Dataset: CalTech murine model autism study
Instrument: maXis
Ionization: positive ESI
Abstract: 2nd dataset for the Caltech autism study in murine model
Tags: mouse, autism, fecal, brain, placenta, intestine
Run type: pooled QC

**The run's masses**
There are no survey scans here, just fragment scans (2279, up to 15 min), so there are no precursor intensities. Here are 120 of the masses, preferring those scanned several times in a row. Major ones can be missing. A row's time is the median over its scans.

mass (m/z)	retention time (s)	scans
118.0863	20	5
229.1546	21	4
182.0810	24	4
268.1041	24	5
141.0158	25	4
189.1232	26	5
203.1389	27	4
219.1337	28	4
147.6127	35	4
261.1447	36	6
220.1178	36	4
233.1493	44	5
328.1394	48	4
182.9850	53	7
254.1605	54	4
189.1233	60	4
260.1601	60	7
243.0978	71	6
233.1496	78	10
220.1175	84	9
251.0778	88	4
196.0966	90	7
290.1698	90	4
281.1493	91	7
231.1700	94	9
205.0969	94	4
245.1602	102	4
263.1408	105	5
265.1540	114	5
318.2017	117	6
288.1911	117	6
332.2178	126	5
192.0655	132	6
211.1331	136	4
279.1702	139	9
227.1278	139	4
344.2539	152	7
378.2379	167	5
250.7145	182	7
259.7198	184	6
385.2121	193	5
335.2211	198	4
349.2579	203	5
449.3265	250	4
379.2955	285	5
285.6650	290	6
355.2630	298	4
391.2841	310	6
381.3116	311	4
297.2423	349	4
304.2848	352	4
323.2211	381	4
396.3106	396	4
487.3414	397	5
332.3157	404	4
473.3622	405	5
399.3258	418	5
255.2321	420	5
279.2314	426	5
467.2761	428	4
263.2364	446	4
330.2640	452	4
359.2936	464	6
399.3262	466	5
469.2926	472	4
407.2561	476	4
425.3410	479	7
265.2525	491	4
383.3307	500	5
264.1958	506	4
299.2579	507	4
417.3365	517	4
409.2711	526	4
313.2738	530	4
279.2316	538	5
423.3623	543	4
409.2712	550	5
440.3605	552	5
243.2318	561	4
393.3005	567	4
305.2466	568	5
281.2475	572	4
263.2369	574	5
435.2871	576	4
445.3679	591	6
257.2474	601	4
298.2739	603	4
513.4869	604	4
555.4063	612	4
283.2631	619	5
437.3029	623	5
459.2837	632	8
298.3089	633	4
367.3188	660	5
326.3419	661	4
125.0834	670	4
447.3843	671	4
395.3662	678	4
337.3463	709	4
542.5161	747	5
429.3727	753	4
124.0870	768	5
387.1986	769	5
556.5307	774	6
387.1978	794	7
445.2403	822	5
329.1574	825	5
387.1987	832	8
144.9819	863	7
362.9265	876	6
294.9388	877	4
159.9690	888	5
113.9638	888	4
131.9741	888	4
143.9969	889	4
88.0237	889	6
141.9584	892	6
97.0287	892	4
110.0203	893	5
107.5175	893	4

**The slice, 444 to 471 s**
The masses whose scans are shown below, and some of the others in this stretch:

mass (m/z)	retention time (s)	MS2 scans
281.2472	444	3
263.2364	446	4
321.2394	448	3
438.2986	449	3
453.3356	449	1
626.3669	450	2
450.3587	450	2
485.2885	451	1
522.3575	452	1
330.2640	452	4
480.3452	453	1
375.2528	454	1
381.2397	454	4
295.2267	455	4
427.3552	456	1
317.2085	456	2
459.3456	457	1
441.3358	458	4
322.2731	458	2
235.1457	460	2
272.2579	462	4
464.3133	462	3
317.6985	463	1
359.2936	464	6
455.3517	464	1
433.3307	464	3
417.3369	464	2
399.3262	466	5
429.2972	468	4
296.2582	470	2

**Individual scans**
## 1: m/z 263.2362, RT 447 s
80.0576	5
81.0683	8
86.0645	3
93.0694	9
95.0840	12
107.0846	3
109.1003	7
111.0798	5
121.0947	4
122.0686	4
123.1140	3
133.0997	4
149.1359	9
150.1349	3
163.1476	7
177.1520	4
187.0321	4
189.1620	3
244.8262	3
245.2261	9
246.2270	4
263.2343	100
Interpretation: Neutral losses: H2O to 245.2261. By mass alone: 163.1476 C12H19+, 93.0694 C7H9+.

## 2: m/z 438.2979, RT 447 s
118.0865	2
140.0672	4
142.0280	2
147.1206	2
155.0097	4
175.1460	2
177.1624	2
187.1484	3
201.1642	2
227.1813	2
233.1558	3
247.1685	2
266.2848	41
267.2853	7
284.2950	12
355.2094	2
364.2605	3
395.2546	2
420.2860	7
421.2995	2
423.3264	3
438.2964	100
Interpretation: Probably LPE O-16:1, C21H44NO6P, as [M+H]+.
Peak formulas, by exact mass: m/z 438.2964 C21H45NO6P+ precursor | m/z 420.2860 C21H43NO5P+ (H2O lost) | m/z 364.2605 C18H39NO4P+ (C3H6O2 lost) | m/z 284.2950 C18H38NO+ (C3H7O5P lost) | m/z 266.2848 C18H36N+ (C3H9O6P lost) | m/z 201.1642 C15H21+ | m/z 187.1484 C14H19+ | m/z 155.0097 C3H8O5P+ | m/z 118.0865 C5H12NO2+

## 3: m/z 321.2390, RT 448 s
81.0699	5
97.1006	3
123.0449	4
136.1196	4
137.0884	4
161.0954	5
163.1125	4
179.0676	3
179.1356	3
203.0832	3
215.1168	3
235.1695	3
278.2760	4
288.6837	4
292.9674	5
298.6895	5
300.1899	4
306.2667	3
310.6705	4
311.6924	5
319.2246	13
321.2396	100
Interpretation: Tentative composition C18H34NaO3+. A better scan would help confirm this.

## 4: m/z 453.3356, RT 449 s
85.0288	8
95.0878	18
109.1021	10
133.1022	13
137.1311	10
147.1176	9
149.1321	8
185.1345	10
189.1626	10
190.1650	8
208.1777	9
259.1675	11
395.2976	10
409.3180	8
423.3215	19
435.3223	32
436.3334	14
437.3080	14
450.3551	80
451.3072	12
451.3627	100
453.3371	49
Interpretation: By mass alone: 149.1321 C11H17+, 147.1176 C11H15+, 85.0288 C4H5O2+.

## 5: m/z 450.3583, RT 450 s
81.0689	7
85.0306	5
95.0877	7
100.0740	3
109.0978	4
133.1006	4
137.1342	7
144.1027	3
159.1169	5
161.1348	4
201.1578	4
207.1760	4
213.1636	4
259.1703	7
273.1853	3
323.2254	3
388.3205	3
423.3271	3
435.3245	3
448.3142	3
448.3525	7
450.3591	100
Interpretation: Tentative composition C27H48NO4+.

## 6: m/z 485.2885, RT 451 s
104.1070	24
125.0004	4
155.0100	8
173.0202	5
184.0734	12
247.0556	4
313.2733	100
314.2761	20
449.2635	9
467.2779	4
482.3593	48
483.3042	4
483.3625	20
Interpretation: Tentative composition C22H46O9P+. A better scan would help confirm this.

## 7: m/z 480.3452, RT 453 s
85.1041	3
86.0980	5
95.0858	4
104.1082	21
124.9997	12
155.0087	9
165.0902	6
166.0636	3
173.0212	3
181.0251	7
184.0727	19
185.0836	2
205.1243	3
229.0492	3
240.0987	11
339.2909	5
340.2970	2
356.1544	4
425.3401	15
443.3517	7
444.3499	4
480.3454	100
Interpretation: The ion is C24H51NO6P+. Class: Glycerophospholipids.
Peak formulas, by exact mass: m/z 480.3454 C24H51NO6P+ precursor | m/z 425.3401 C22H50O5P+ (C2HNO lost) | m/z 339.2909 C21H39O3+ | m/z 240.0987 C8H19NO5P+ | m/z 184.0727 C5H15NO4P+ | m/z 181.0251 C5H10O5P+ | m/z 173.0212 C3H10O6P+ | m/z 166.0636 C5H13NO3P+ | m/z 165.0902 C10H13O2+ | m/z 124.9997 C2H6O4P+ | m/z 95.0858 C7H11+

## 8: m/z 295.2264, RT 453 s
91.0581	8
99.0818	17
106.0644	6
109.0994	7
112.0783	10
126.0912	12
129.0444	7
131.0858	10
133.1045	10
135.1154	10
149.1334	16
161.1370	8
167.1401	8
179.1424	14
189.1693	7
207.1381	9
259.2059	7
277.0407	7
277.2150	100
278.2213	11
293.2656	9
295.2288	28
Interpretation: C18H31O3+; most likely C18H30O3 as [M+H]+. No structure assigned.
Peak formulas, by exact mass: m/z 295.2288 C18H31O3+ precursor | m/z 277.2150 C18H29O2+ (H2O lost) | m/z 259.2059 C18H27O+ (2 H2O lost) | m/z 207.1381 C13H19O2+ (C5H12O lost) | m/z 179.1424 C12H19O+ (C6H12O2 lost) | m/z 149.1334 C11H17+ (C7H14O3 lost) | m/z 131.0858 C10H11+

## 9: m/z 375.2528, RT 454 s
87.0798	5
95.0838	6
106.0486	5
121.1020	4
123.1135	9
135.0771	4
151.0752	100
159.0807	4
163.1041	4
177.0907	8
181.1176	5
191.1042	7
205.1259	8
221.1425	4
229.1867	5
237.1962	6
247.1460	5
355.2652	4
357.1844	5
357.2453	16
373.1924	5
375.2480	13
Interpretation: C23H35O4+; most likely C23H34O4 as [M+H]+. No structure assigned.
Peak formulas, by exact mass: m/z 177.0907 C11H13O2+ (C12H22O2 lost) | m/z 159.0807 C11H11O+ | m/z 151.0752 C9H11O2+ | m/z 87.0798 C5H11O+
Structure candidates for C23H34O4 [M+H]+, most likely first: CC(=CCCC1(C)CCc2cc(O)c(C)c(C)c2O1)CCCC(C)C(=O)O (14%) | something else (86%)

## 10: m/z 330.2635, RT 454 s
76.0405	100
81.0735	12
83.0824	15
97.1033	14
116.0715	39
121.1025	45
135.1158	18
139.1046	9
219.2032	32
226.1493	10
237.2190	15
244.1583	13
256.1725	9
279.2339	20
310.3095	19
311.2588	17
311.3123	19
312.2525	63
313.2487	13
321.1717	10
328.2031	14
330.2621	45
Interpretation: The ion is C18H36NO4+.

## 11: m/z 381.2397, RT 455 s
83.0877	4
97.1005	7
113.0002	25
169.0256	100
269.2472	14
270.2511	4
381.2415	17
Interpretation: Tentative formulas, best first: C18H38O6P+, score 0.60; C23H34NaO3+, score 0.10. The first would be C18H37O6P as [M+H]+. Under C18H38O6P+: fragment formulas: 269.2472 C17H33O2+, 169.0256 C4H10O5P+, 113.0002 CH6O4P+, 97.1005 C7H13+.

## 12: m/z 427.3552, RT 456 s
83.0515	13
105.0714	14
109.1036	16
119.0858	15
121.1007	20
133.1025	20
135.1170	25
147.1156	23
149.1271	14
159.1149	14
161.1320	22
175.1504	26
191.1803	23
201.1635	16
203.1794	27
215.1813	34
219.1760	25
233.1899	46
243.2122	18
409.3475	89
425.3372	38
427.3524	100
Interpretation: By mass alone: 161.1320 C12H17+, 135.1170 C10H15+, 121.1007 C9H13+, 119.0858 C9H11+.

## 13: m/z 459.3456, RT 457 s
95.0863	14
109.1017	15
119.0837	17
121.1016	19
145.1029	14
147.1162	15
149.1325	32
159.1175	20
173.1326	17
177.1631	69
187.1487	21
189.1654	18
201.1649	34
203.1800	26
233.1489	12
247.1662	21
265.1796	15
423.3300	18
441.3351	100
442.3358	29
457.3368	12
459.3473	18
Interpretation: C29H47O4+; most likely C29H46O4 as [M+H]+. No structure assigned.
Peak formulas, by exact mass: m/z 459.3473 C29H47O4+ precursor | m/z 441.3351 C29H45O3+ (H2O lost) | m/z 265.1796 C16H25O3+ (C13H22O lost) | m/z 203.1800 C15H23+ | m/z 187.1487 C14H19+ | m/z 177.1631 C13H21+ | m/z 173.1326 C13H17+ | m/z 159.1175 C12H15+ | m/z 149.1325 C11H17+ | m/z 147.1162 C11H15+ | m/z 121.1016 C9H13+ | m/z 109.1017 C8H13+ | m/z 95.0863 C7H11+

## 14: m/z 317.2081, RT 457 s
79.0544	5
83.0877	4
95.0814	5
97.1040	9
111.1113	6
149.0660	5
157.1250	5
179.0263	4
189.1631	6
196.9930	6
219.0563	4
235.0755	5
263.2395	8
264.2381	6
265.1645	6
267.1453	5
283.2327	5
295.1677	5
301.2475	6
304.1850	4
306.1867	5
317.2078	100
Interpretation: Comes out with scan 8, and together they fit one molecule, C18H30O3, as [M+H]+ there and [M+Na]+ here. The ion is then C18H30NaO3+.

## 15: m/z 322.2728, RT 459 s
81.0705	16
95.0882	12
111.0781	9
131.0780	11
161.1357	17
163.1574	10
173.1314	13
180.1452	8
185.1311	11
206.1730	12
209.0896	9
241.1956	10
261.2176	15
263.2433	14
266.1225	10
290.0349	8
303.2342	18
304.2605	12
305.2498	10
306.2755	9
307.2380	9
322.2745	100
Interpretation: Tentative composition C20H36NO2+.

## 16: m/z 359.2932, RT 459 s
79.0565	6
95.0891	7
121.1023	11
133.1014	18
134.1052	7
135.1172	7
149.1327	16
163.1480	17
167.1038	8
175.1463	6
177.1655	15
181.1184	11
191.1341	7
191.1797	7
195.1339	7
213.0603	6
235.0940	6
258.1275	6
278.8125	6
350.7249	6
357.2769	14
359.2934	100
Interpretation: Tentative composition C24H39O2+.

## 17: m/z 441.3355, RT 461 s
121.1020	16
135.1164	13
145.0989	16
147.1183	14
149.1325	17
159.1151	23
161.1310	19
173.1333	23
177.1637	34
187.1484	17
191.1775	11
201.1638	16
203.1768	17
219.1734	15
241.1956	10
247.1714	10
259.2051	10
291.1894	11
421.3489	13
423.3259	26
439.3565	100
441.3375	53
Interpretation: Elutes with scan 13, and the two masses fit one molecule, C29H46O4, as [M+H]+ there and [M+H-H2O]+ here. That would make the ion C29H45O3+.

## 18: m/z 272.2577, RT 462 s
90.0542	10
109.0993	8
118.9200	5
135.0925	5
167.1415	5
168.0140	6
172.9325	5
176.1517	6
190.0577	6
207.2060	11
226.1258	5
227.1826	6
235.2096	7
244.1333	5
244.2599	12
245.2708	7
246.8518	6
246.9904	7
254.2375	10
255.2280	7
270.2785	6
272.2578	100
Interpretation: Tentative composition C16H34NO2+.

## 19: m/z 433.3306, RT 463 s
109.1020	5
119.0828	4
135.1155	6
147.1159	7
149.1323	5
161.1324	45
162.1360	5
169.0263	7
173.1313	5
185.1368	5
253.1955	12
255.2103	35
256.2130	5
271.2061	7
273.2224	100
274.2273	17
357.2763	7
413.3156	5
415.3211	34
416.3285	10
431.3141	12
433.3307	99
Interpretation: C27H45O4+; most likely C27H44O4 as [M+H]+. No structure assigned.
Peak formulas, by exact mass: m/z 433.3307 C27H45O4+ precursor | m/z 415.3211 C27H43O3+ (H2O lost) | m/z 273.2224 C19H29O+ (C8H16O3 lost) | m/z 271.2061 C19H27O+ (C8H18O3 lost) | m/z 255.2103 C19H27+ (C8H18O4 lost) | m/z 161.1324 C12H17+ | m/z 149.1323 C11H17+ | m/z 147.1159 C11H15+ | m/z 109.1020 C8H13+

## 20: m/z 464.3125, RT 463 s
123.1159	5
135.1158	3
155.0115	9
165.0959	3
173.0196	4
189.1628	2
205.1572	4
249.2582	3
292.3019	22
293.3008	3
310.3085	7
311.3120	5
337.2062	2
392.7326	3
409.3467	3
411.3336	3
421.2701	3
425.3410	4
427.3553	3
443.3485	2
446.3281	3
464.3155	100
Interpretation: Tentative composition C23H47NO6P+.

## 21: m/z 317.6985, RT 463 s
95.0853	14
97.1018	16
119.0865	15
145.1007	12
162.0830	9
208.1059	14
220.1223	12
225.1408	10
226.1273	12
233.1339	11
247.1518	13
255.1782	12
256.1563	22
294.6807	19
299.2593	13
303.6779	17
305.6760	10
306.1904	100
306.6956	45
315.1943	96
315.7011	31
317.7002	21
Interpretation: By mass alone: 97.1018 C7H13+, 95.0853 C7H11+.

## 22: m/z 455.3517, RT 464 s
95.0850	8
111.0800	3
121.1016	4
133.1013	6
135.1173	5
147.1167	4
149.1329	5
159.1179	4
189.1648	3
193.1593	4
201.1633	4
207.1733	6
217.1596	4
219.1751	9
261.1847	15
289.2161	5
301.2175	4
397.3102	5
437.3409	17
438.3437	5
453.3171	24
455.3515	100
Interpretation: C30H47O3+; most likely C30H46O3 as [M+H]+. No structure assigned. Class: Prenol lipids.
Peak formulas, by exact mass: m/z 455.3515 C30H47O3+ precursor | m/z 437.3409 C30H45O2+ (H2O lost) | m/z 397.3102 C27H41O2+ (C3H6O lost) | m/z 301.2175 C20H29O2+ (C10H18O lost) | m/z 289.2161 C19H29O2+ (C11H18O lost) | m/z 261.1847 C17H25O2+ (C13H22O lost) | m/z 219.1751 C15H23O+ | m/z 217.1596 C15H21O+ | m/z 201.1633 C15H21+ | m/z 193.1593 C13H21O+ | m/z 149.1329 C11H17+ | m/z 147.1167 C11H15+ | m/z 135.1173 C10H15+ | m/z 133.1013 C10H13+ | m/z 121.1016 C9H13+ | m/z 111.0800 C7H11O+ | m/z 95.0850 C7H11+

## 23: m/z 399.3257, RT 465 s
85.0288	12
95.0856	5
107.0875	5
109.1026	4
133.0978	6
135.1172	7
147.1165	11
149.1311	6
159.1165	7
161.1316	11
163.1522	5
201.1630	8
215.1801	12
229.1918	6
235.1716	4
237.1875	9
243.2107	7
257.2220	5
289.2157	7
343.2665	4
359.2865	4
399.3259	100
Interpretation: The ion is C27H43O2+. A better scan would help confirm this.

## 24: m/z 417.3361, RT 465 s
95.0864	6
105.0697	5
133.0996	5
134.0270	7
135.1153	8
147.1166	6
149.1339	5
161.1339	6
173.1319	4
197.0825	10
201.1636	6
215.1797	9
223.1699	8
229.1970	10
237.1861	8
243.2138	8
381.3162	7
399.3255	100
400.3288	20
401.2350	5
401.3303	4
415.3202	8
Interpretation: The ion is C27H45O3+. Class: Steroids and steroid derivatives.
Peak formulas, by exact mass: m/z 399.3255 C27H43O2+ (H2O lost) | m/z 381.3162 C27H41O+ (2 H2O lost) | m/z 237.1861 C15H25O2+ (C12H20O lost) | m/z 223.1699 C14H23O2+ (C13H22O lost) | m/z 215.1797 C16H23+ | m/z 201.1636 C15H21+ | m/z 173.1319 C13H17+ | m/z 147.1166 C11H15+ | m/z 105.0697 C8H9+ | m/z 95.0864 C7H11+
Structure candidates, most likely first: 3beta,7beta-Dihydroxy-5beta-cholestan-26-oic acid, CC(CCCC(C)C1CCC2C3C(O)CC4CC(O)CCC4(C)C3CCC12C)C(=O)O as [M+H-H2O]+ (15%) | 3beta,12alpha-Dihydroxy-5beta-cholestan-26-oic acid, CC(CCCC(C)C1CCC2C3CCC4CC(O)CCC4(C)C3CC(O)C12C)C(=O)O as [M+H-H2O]+ (5%) | 3-hydroxy-5-cholestenoic acid, CC(CCCC(C)C1CCC2C3CC=C4CC(O)CCC4(C)C3CCC12C)C(=O)O as [M+H]+ (4%) | something else (76%)

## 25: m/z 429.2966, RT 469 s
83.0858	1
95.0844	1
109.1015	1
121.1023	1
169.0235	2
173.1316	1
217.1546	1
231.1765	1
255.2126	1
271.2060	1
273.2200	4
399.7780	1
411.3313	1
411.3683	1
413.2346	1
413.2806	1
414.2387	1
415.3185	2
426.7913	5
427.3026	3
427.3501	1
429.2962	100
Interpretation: The ion is C25H42NaO4+. Another ion of the same compound would help confirm this.

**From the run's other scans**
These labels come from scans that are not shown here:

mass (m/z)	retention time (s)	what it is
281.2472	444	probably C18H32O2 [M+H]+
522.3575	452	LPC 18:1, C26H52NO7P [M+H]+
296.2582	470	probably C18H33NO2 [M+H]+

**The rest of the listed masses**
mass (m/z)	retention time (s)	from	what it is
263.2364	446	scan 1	not assigned
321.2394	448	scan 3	tentatively C18H34NaO3+
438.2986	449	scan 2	likely LPE O-16:1, C21H44NO6P [M+H]+
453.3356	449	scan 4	not assigned
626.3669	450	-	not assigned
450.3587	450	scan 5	tentatively C27H48NO4+
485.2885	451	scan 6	tentatively C22H46O9P+
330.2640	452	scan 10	probably C18H36NO4+
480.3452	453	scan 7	C24H51NO6P+
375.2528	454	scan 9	probably C23H34O4 [M+H]+
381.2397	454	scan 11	not assigned
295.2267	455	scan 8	probably C18H30O3 [M+H]+
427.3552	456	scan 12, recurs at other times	not assigned (perhaps background, or a peak's tail)
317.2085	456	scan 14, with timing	probably [M+Na]+ of the molecule that gives 295.2267 (C18H30O3)
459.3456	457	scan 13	probably C29H46O4 [M+H]+
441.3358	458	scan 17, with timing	probably [M+H-H2O]+ of the molecule that gives 459.3456 (C29H46O4)
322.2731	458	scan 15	tentatively C20H36NO2+
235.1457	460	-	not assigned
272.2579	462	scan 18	tentatively C16H34NO2+
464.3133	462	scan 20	tentatively C23H47NO6P+
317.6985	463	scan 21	not assigned
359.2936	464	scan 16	tentatively C24H39O2+
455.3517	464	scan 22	probably C30H46O3 [M+H]+
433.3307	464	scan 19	probably C27H44O4 [M+H]+
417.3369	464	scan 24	C27H45O3+
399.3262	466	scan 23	probably C27H43O2+
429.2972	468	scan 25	probably C25H42NaO4+

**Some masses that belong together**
- At 455 s, 2 masses probably come from one molecule, C18H30O3: 295.2267 [M+H]+ and 317.2085 [M+Na]+.
- At 457 s, 2 masses probably come from one molecule, C29H46O4: 459.3456 [M+H]+ and 441.3358 [M+H-H2O]+.